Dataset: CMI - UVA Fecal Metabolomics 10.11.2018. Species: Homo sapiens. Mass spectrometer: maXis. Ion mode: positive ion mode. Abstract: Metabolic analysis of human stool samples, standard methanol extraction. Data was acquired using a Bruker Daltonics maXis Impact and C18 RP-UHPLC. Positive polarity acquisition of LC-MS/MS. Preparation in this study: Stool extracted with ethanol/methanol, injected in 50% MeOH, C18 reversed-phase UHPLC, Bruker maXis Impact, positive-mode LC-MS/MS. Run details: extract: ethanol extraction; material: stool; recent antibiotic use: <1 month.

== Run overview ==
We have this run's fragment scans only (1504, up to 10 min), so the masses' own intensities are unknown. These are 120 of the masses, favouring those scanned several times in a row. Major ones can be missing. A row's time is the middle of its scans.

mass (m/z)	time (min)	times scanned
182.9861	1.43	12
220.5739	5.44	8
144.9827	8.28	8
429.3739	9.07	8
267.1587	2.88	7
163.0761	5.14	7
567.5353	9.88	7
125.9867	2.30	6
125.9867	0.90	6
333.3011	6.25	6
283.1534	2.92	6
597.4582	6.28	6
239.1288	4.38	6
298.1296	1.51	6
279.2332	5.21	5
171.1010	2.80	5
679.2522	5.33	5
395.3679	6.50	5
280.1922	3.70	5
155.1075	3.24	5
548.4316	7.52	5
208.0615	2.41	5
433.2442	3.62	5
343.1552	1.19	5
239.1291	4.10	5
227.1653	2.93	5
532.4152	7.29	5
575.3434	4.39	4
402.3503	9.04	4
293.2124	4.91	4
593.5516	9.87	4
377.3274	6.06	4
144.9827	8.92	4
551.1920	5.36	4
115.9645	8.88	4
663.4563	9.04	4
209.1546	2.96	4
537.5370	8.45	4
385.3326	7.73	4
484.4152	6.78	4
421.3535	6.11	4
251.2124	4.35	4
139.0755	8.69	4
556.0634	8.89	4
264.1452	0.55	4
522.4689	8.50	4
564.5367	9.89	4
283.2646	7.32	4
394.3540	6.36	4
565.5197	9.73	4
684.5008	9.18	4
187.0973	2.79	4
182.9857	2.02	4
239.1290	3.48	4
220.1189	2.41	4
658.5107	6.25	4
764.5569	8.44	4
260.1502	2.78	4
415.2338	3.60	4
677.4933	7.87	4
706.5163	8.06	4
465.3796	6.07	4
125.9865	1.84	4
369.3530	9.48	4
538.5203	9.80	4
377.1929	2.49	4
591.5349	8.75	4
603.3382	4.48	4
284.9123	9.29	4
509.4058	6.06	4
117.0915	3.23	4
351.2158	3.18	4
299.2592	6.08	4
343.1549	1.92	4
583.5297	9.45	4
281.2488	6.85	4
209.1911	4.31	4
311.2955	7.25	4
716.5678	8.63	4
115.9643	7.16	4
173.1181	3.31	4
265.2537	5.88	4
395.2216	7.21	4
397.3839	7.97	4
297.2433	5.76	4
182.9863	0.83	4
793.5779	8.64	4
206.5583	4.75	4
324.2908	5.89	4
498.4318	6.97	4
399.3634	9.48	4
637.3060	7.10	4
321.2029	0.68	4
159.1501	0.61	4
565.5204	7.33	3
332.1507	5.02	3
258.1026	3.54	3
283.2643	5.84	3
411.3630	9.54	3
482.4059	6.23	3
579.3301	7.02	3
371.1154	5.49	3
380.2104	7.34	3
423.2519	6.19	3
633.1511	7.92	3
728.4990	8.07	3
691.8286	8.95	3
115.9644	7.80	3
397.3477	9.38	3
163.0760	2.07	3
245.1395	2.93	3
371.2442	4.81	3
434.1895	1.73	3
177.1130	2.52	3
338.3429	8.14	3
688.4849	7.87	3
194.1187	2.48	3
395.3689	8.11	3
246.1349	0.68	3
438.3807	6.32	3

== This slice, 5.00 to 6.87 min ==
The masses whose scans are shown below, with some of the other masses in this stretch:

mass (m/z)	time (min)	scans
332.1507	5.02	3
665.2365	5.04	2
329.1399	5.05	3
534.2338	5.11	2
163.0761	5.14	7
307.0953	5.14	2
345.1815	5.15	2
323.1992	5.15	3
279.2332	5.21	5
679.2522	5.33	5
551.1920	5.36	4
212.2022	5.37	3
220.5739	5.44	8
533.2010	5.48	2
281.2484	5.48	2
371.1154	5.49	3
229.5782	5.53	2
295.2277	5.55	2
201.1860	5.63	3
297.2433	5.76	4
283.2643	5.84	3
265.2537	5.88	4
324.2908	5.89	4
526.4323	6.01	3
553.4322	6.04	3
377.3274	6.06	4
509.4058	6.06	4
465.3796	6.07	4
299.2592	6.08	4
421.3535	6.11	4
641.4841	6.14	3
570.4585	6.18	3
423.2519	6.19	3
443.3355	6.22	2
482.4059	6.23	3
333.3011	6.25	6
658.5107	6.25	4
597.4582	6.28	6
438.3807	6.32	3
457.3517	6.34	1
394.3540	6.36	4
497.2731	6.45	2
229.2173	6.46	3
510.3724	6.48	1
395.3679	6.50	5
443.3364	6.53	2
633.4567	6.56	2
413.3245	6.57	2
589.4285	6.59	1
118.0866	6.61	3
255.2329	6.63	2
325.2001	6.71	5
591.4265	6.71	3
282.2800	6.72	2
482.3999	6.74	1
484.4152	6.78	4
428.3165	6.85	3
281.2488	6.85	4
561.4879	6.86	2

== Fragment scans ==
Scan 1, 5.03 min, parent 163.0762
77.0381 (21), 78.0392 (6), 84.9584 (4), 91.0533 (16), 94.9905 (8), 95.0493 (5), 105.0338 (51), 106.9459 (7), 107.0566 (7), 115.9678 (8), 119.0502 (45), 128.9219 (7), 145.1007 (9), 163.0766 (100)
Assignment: Ion formula C10H11O2+; adduct and structure open.
Candidates for C10H10O2 [M+H]+, with the chance of each:
  Benzoylacetone, CC(=O)CC(=O)c1ccccc1, p=0.08
  Spiro[bicyclo[4.2.0]octa-1,3,5-triene-7,2'-[1,3]dioxolane], c1ccc2c(c1)CC21OCCO1, p=0.07
  Allyl benzoate, C=CCOC(=O)c1ccccc1, p=0.04
  other, p=0.81
Peak formulas, by exact mass:
  163.0766: C10H11O2+ (precursor)
  119.0502: C8H7O+ (C2H4O lost)
  105.0338: C7H5O+ (C3H6O lost)
  95.0493: C6H7O+ (C4H4O lost)
  91.0533: C7H7+ (C3H4O2 lost)
  77.0381: C6H5+ (C4H6O2 lost)

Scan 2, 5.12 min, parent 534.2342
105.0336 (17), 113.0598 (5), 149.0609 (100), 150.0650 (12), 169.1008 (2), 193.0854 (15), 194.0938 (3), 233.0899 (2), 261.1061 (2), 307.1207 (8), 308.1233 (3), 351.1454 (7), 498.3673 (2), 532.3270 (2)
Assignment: Ion C27H36NO10+, likely [M+NH4]+ of C27H32O10; structure open. Likely class: Benzene and substituted derivatives.
Candidates for C27H32O10 [M+NH4]+, with the chance of each:
  O=C(CCCC(=O)OCCOCCOC(=O)c1ccccc1)OCCOCCOC(=O)c1ccccc1 (in silico), p=0.17
  CC(CC(=O)OCCOCCOC(=O)c1ccccc1)C(=O)OCCOCCOC(=O)c1ccccc1 (in silico), p=0.03
  other, p=0.80
Peak formulas, by exact mass:
  351.1454: C18H23O7+
  193.0854: C11H13O3+
  149.0609: C9H9O2+
  113.0598: C6H9O2+
  105.0336: C7H5O+

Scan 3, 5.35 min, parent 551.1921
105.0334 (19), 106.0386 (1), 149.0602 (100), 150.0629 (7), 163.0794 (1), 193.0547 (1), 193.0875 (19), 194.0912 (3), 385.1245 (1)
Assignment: Ion formula C30H31O10+; adduct and structure open. Likely class: Benzene and substituted derivatives.
Peak formulas, by exact mass:
  193.0875: C11H13O3+
  149.0602: C9H9O2+
  105.0334: C7H5O+

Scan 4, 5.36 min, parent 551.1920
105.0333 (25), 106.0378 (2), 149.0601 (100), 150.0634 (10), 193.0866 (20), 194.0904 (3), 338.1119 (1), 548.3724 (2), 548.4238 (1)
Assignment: Ion formula C30H31O10+; adduct and structure open. Likely class: Benzene and substituted derivatives.
Peak formulas, by exact mass:
  193.0866: C11H13O3+
  149.0601: C9H9O2+
  105.0333: C7H5O+

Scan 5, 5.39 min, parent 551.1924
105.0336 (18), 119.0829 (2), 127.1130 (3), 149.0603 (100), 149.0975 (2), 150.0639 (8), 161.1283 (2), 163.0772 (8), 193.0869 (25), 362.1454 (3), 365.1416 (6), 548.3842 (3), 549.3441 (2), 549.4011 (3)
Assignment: Ion C30H31O10+, likely [M+H]+ of C30H30O10; structure open.
Candidates for C30H30O10 [M+H]+, with the chance of each:
  O=C(OCCOCCOC(=O)c1ccccc1C(=O)OCCOCCOC(=O)c1ccccc1)c1ccccc1 (in silico), p=0.22
  other, p=0.78
Peak formulas, by exact mass:
  365.1416: C22H21O5+
  193.0869: C11H13O3+
  149.0603: C9H9O2+
  105.0336: C7H5O+

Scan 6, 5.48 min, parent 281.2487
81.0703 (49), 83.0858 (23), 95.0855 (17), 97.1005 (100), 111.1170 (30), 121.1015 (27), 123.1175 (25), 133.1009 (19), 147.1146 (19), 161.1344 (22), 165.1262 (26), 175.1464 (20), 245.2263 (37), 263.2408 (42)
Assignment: Ion formula C18H33O2+; adduct and structure open.
Peak formulas, by exact mass:
  245.2263: C18H29+ (2 H2O lost)
  133.1009: C10H13+
  123.1175: C9H15+
  121.1015: C9H13+
  111.1170: C8H15+
  97.1005: C7H13+
  95.0855: C7H11+
  83.0858: C6H11+
  81.0703: C6H9+

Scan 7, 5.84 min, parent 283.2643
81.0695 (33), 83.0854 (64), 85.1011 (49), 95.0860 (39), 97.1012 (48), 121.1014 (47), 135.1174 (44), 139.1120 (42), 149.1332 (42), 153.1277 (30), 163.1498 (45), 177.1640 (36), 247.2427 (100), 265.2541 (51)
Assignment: Ion formula C18H35O2+; adduct and structure open.
Peak formulas, by exact mass:
  265.2541: C18H33O+ (H2O lost)
  247.2427: C18H31+ (2 H2O lost)
  153.1277: C10H17O+
  149.1332: C11H17+
  139.1120: C9H15O+
  135.1174: C10H15+
  121.1014: C9H13+
  97.1012: C7H13+
  95.0860: C7H11+
  85.1011: C6H13+
  83.0854: C6H11+
  81.0695: C6H9+

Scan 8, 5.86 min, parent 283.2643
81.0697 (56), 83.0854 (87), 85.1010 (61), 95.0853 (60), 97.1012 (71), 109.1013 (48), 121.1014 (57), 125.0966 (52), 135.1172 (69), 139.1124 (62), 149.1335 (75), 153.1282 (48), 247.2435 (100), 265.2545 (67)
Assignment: Ion formula C18H35O2+; adduct and structure open.
Peak formulas, by exact mass:
  265.2545: C18H33O+ (H2O lost)
  247.2435: C18H31+ (2 H2O lost)
  153.1282: C10H17O+
  149.1335: C11H17+
  139.1124: C9H15O+
  135.1172: C10H15+
  125.0966: C8H13O+
  121.1014: C9H13+
  109.1013: C8H13+
  97.1012: C7H13+
  95.0853: C7H11+
  85.1010: C6H13+
  83.0854: C6H11+
  81.0697: C6H9+

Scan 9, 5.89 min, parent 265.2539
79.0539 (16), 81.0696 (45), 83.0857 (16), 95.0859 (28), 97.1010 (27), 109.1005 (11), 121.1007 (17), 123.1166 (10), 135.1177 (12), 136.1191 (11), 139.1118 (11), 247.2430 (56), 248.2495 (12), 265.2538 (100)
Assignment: Ion formula C18H33O+; adduct and structure open. Likely class: Fatty Acyls.
Peak formulas, by exact mass:
  265.2538: C18H33O+ (precursor)
  247.2430: C18H31+ (H2O lost)
  139.1118: C9H15O+
  135.1177: C10H15+
  123.1166: C9H15+
  121.1007: C9H13+
  109.1005: C8H13+
  97.1010: C7H13+
  95.0859: C7H11+
  83.0857: C6H11+
  81.0696: C6H9+
  79.0539: C6H7+

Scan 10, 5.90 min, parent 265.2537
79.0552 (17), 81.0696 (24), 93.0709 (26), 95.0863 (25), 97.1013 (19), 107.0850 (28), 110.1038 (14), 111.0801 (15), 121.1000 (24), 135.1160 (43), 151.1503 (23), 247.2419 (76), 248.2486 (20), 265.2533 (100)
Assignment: Ion formula C18H33O+; adduct and structure open.
Peak formulas, by exact mass:
  265.2533: C18H33O+ (precursor)
  247.2419: C18H31+ (H2O lost)
  135.1160: C10H15+
  111.0801: C7H11O+
  107.0850: C8H11+
  97.1013: C7H13+
  95.0863: C7H11+
  93.0709: C7H9+
  81.0696: C6H9+
  79.0552: C6H7+

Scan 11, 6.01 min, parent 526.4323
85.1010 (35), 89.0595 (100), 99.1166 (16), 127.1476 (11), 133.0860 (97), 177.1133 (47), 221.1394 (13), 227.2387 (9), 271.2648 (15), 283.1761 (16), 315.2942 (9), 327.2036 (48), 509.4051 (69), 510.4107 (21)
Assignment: Ion C27H60NO8+, likely [M+NH4]+ of C27H56O8; structure open. Likely class: Organooxygen compounds.
Peak formulas, by exact mass:
  509.4051: C27H57O8+ (NH3 lost)
  327.2036: C14H31O8+
  283.1761: C12H27O7+
  271.2648: C17H35O2+
  227.2387: C15H31O+
  127.1476: C9H19+
  99.1166: C7H15+
  85.1010: C6H13+

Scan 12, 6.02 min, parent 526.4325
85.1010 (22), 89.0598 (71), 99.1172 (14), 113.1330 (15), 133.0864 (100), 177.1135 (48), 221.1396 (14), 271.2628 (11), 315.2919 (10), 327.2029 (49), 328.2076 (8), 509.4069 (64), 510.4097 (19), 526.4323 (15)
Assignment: Ion C27H60NO8+, likely [M+NH4]+ of C27H56O8; structure open. Likely class: Organooxygen compounds.
Peak formulas, by exact mass:
  526.4323: C27H60NO8+ (precursor)
  509.4069: C27H57O8+ (NH3 lost)
  327.2029: C14H31O8+
  271.2628: C17H35O2+
  113.1330: C8H17+
  99.1172: C7H15+
  85.1010: C6H13+

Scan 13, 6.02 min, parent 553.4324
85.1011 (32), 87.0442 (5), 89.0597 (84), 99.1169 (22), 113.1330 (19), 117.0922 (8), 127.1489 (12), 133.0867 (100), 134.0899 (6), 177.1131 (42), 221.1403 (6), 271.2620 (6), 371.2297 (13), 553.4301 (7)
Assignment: Ion C29H61O9+, likely [M+H]+ of C29H60O9; structure open. Likely class: Organooxygen compounds.
Candidates for C29H60O9 [M+H]+, with the chance of each:
  CCCCCCCCCCCCCOCCOCCOCCOCCOCCOCCOCCOCCO, p=0.36
  CC(C)CCCCCCCCCCOCCOCCOCCOCCOCCOCCOCCOCCO, p=0.05
  other, p=0.59
Peak formulas, by exact mass:
  553.4301: C29H61O9+ (precursor)
  371.2297: C16H35O9+
  271.2620: C17H35O2+
  221.1403: C10H21O5+
  177.1131: C8H17O4+
  133.0867: C6H13O3+
  127.1489: C9H19+
  117.0922: C6H13O2+
  113.1330: C8H17+
  99.1169: C7H15+
  89.0597: C4H9O2+
  87.0442: C4H7O2+
  85.1011: C6H13+

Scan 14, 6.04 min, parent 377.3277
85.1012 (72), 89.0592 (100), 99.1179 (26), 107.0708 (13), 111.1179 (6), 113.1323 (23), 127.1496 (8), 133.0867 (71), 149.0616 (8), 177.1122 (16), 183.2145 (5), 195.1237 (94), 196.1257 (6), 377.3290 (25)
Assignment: Ion C21H45O5+, likely [M+H]+ of C21H44O5; structure open. Likely class: Organooxygen compounds.
Candidates for C21H44O5 [M+H]+, with the chance of each:
  2-[2-[2-(2-tridecoxyethoxy)ethoxy]ethoxy]ethanol, CCCCCCCCCCCCCOCCOCCOCCOCCO, p=0.43
  2-[2-[2-[2-(11-methyldodecoxy)ethoxy]ethoxy]ethoxy]ethanol, CC(C)CCCCCCCCCCOCCOCCOCCOCCO, p=0.05
  other, p=0.52
Peak formulas, by exact mass:
  377.3290: C21H45O5+ (precursor)
  195.1237: C8H19O5+
  113.1323: C8H17+
  111.1179: C8H15+
  107.0708: C4H11O3+
  99.1179: C7H15+
  85.1012: C6H13+

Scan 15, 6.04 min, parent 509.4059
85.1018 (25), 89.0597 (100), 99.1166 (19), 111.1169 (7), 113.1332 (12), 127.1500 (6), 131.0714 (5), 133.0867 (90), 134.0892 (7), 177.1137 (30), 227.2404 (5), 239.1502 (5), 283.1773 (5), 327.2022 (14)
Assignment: Appears at about the same time as scan 11, and the two masses fit one molecule, C27H56O8, as [M+NH4]+ there and [M+H]+ here. The ion is then C27H57O8+.
Candidates for C27H56O8 [M+H]+, with the chance of each:
  CCCCCCCCCCCCCOCCOCCOCCOCCOCCOCCOCCO, p=0.13
  CC(C)CCCCCCCCCCOCCOCCOCCOCCOCCOCCOCCO, p=0.09
  other, p=0.78
Peak formulas, by exact mass:
  327.2022: C14H31O8+
  283.1773: C12H27O7+
  239.1502: C10H23O6+
  131.0714: C6H11O3+
  113.1332: C8H17+
  111.1169: C8H15+
  99.1166: C7H15+
  85.1018: C6H13+

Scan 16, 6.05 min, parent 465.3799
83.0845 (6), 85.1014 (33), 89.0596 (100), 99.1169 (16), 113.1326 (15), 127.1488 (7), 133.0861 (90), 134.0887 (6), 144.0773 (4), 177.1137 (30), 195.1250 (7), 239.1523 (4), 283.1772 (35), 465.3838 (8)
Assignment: Ion C25H53O7+, likely [M+H]+ of C25H52O7; structure open. Likely class: Organooxygen compounds.
Peak formulas, by exact mass:
  465.3838: C25H53O7+ (precursor)
  283.1772: C12H27O7+
  127.1488: C9H19+
  113.1326: C8H17+
  99.1169: C7H15+
  85.1014: C6H13+

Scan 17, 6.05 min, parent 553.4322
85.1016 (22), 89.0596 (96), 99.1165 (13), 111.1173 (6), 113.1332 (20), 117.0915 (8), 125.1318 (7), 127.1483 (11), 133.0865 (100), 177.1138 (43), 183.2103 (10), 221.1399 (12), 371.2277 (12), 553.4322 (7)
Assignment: Ion C29H61O9+, likely [M+H]+ of C29H60O9; structure open.
Candidates for C29H60O9 [M+H]+, with the chance of each:
  CCCCCCCCCCCCCOCCOCCOCCOCCOCCOCCOCCOCCO, p=0.36
  CC(C)CCCCCCCCCCOCCOCCOCCOCCOCCOCCOCCOCCO, p=0.05
  other, p=0.59
Peak formulas, by exact mass:
  553.4322: C29H61O9+ (precursor)
  371.2277: C16H35O9+
  221.1399: C10H21O5+
  183.2103: C13H27+
  177.1138: C8H17O4+
  133.0865: C6H13O3+
  127.1483: C9H19+
  125.1318: C9H17+
  117.0915: C6H13O2+
  113.1332: C8H17+
  111.1173: C8H15+
  99.1165: C7H15+
  89.0596: C4H9O2+
  85.1016: C6H13+

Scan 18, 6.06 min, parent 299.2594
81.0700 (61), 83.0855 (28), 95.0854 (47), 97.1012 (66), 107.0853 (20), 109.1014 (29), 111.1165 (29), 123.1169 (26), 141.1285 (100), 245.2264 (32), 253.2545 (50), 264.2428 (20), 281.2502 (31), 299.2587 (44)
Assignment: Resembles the [M+H]+ spectrum of FA 18:2 (m/z 281.2475); the precursor differs by +H2O. 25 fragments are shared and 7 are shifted. That gives C18H35O3+. Treat the relationship as a lead only.
Peak formulas, by exact mass:
  299.2587: C18H35O3+ (precursor)
  245.2264: C18H29+ (3 H2O lost)
  141.1285: C9H17O+
  123.1169: C9H15+
  111.1165: C8H15+
  109.1014: C8H13+
  107.0853: C8H11+
  97.1012: C7H13+
  95.0854: C7H11+
  83.0855: C6H11+
  81.0700: C6H9+

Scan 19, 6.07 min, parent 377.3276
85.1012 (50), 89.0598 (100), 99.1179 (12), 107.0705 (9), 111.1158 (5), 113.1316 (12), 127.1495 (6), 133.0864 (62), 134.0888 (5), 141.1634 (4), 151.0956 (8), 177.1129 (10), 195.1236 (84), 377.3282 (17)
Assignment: Ion C21H45O5+, likely [M+H]+ of C21H44O5; structure open. Likely class: Organooxygen compounds.
Candidates for C21H44O5 [M+H]+, with the chance of each:
  2-[2-[2-(2-tridecoxyethoxy)ethoxy]ethoxy]ethanol, CCCCCCCCCCCCCOCCOCCOCCOCCO, p=0.43
  2-[2-[2-[2-(11-methyldodecoxy)ethoxy]ethoxy]ethoxy]ethanol, CC(C)CCCCCCCCCCOCCOCCOCCOCCO, p=0.05
  other, p=0.52
Peak formulas, by exact mass:
  377.3282: C21H45O5+ (precursor)
  195.1236: C8H19O5+
  141.1634: C10H21+
  127.1495: C9H19+
  113.1316: C8H17+
  107.0705: C4H11O3+
  99.1179: C7H15+
  85.1012: C6H13+

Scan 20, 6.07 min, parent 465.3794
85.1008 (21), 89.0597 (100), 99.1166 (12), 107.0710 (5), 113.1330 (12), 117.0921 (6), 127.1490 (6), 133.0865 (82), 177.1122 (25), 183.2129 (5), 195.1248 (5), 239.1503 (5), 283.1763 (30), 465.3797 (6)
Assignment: Ion C25H53O7+, likely [M+H]+ of C25H52O7; structure open. Likely class: Organooxygen compounds.
Peak formulas, by exact mass:
  465.3797: C25H53O7+ (precursor)
  283.1763: C12H27O7+
  239.1503: C10H23O6+
  127.1490: C9H19+
  117.0921: C6H13O2+
  113.1330: C8H17+
  107.0710: C4H11O3+
  99.1166: C7H15+
  85.1008: C6H13+

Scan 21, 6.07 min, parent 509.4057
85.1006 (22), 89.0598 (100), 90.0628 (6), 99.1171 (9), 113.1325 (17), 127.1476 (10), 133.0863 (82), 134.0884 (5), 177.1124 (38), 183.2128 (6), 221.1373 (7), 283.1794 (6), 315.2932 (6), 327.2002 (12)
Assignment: Elutes with scan 11, and together they fit one molecule, C27H56O8, as [M+NH4]+ there and [M+H]+ here. So this ion is probably C27H57O8+.
Candidates for C27H56O8 [M+H]+, with the chance of each:
  CCCCCCCCCCCCCOCCOCCOCCOCCOCCOCCOCCO, p=0.13
  CC(C)CCCCCCCCCCOCCOCCOCCOCCOCCOCCOCCO, p=0.09
  other, p=0.78
Peak formulas, by exact mass:
  327.2002: C14H31O8+
  127.1476: C9H19+
  113.1325: C8H17+
  99.1171: C7H15+
  85.1006: C6H13+

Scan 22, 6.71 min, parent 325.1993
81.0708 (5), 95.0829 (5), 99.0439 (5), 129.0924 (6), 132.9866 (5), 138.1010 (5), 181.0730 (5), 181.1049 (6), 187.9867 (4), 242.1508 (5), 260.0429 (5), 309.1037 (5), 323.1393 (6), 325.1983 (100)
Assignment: Best ion formula, uncertain: C16H30NaO5+. This scan alone may not settle the call.

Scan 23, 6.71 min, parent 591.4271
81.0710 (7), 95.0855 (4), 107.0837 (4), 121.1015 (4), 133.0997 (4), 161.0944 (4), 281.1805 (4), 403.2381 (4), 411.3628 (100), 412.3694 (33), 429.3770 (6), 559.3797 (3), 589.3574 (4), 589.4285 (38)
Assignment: Ion C35H59O7+, likely [M+H]+ of C35H58O7; structure open.
Candidates for C35H58O7 [M+H]+, with the chance of each:
  CCC(CCC(C)C1CCC2C3C(=O)C=C4CC(OC5OC(CO)C(O)C(O)C5O)CCC4(C)C3CCC12C)C(C)C, p=0.47
  other, p=0.53
Peak formulas, by exact mass:
  412.3694: C29H48O+•
  411.3628: C29H47O+
  81.0710: C6H9+

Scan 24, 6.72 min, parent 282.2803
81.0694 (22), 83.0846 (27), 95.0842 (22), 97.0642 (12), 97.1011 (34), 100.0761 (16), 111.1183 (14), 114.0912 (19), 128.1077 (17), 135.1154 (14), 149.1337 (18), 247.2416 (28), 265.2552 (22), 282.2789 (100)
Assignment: Ion C18H36NO+, likely [M+H]+ of C18H35NO; structure open.
Peak formulas, by exact mass:
  282.2789: C18H36NO+ (precursor)
  247.2416: C18H31+ (H2O + NH3 lost)
  149.1337: C11H17+
  128.1077: C7H14NO+
  114.0912: C6H12NO+
  100.0761: C5H10NO+
  97.1011: C7H13+
  97.0642: C6H9O+
  83.0846: C6H11+
  81.0694: C6H9+

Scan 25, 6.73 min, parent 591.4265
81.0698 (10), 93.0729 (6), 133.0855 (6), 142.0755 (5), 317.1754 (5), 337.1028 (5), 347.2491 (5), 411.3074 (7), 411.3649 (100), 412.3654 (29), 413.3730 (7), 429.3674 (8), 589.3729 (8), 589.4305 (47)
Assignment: Best ion formula, uncertain: C35H59O7+.
Peak formulas, by exact mass:
  411.3649: C29H47O+
  317.1754: C19H25O4+
  81.0698: C6H9+

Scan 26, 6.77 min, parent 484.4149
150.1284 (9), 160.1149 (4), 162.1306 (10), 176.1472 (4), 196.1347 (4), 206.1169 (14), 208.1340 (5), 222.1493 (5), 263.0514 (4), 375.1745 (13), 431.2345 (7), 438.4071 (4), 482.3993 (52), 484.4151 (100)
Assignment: Best ion formula, uncertain: C32H54NO2+. This scan alone may not settle the call.

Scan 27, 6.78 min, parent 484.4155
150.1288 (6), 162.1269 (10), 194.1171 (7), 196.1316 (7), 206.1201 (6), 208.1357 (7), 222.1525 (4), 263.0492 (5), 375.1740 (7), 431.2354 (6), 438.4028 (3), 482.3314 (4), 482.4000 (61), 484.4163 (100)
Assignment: Best ion formula, uncertain: C32H54NO2+. This scan alone may not settle the call.

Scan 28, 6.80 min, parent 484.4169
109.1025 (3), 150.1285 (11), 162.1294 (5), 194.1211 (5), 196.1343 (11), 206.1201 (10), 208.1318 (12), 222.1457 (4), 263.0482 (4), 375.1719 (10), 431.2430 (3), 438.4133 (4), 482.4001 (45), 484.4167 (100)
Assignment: Best ion formula, uncertain: C32H54NO2+.

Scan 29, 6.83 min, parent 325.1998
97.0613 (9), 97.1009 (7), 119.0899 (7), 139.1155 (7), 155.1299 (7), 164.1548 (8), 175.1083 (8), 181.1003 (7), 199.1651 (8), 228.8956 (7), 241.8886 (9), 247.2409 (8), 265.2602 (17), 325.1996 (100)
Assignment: Best ion formula, uncertain: C16H30NaO5+. This scan alone may not settle the call.

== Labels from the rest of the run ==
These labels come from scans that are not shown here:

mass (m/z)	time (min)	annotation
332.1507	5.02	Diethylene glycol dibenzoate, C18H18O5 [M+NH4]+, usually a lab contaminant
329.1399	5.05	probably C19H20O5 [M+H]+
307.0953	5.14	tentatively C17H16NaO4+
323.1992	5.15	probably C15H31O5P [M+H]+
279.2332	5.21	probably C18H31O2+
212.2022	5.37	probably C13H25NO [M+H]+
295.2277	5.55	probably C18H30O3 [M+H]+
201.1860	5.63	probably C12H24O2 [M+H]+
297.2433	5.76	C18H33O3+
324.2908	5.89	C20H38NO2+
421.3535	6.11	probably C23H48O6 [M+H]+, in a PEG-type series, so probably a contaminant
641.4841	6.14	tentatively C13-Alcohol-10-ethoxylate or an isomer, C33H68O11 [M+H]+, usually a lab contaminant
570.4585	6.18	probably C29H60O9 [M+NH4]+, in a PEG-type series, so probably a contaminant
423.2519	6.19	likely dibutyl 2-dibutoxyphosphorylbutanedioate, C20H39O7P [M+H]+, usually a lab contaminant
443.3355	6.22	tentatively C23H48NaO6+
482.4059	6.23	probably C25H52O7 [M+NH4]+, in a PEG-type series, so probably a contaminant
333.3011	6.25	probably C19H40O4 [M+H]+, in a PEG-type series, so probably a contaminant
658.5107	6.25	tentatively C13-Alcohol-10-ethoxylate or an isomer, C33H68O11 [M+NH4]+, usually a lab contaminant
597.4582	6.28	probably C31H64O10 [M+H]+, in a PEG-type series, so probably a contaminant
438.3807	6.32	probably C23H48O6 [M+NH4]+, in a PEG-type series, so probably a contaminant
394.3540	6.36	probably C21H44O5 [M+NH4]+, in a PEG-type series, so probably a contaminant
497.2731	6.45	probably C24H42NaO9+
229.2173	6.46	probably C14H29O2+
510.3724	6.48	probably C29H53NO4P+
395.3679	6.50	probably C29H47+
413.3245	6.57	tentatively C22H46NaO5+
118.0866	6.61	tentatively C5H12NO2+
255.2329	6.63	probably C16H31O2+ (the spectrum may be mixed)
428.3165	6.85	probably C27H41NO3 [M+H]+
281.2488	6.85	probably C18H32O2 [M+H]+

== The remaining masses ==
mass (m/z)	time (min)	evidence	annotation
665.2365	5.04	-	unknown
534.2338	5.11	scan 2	probably C27H32O10 [M+NH4]+
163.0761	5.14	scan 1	C10H11O2+
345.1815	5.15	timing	probably [M+Na]+ of the molecule that gives 323.1992 (C15H31O5P)
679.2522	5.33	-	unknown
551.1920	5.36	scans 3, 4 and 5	probably C30H30O10 [M+H]+
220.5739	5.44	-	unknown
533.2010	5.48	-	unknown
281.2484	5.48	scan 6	C18H33O2+
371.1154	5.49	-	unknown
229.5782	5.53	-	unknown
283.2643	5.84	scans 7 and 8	C18H35O2+
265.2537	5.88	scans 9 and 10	C18H33O+
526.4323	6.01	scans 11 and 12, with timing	probably [M+NH4]+ of the molecule that gives 509.4058 (C27H56O8), in a PEG-type series, so probably a contaminant
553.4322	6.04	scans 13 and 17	probably C29H60O9 [M+H]+, in a PEG-type series, so probably a contaminant
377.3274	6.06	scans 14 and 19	probably C21H44O5 [M+H]+, in a PEG-type series, so probably a contaminant
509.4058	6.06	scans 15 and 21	probably C27H56O8 [M+H]+, in a PEG-type series, so probably a contaminant
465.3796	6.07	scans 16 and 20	probably C25H52O7 [M+H]+, in a PEG-type series, so probably a contaminant
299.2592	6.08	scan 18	C18H35O3+
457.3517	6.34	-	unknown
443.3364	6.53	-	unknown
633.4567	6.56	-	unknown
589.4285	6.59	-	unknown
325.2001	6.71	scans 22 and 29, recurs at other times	tentatively C16H30NaO5+ (perhaps background, or a peak's tail)
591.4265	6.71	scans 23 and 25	probably C35H58O7 [M+H]+
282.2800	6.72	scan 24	probably C18H35NO [M+H]+
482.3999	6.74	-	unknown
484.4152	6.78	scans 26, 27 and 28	tentatively C32H54NO2+
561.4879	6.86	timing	probably [2M+H]+ of the molecule that gives 281.2488 (C18H32O2)

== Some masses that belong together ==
- At 5.15 min, 2 masses probably come from one molecule, C15H31O5P: 323.1992 [M+H]+ and 345.1815 [M+Na]+.
- At 6.06 min, 2 masses probably come from one molecule, C27H56O8, in a PEG-type series, so probably a contaminant: 509.4058 [M+H]+ and 526.4323 [M+NH4]+.
- At 6.85 min, 2 masses probably come from one molecule, C18H32O2: 281.2488 [M+H]+ and 561.4879 [2M+H]+.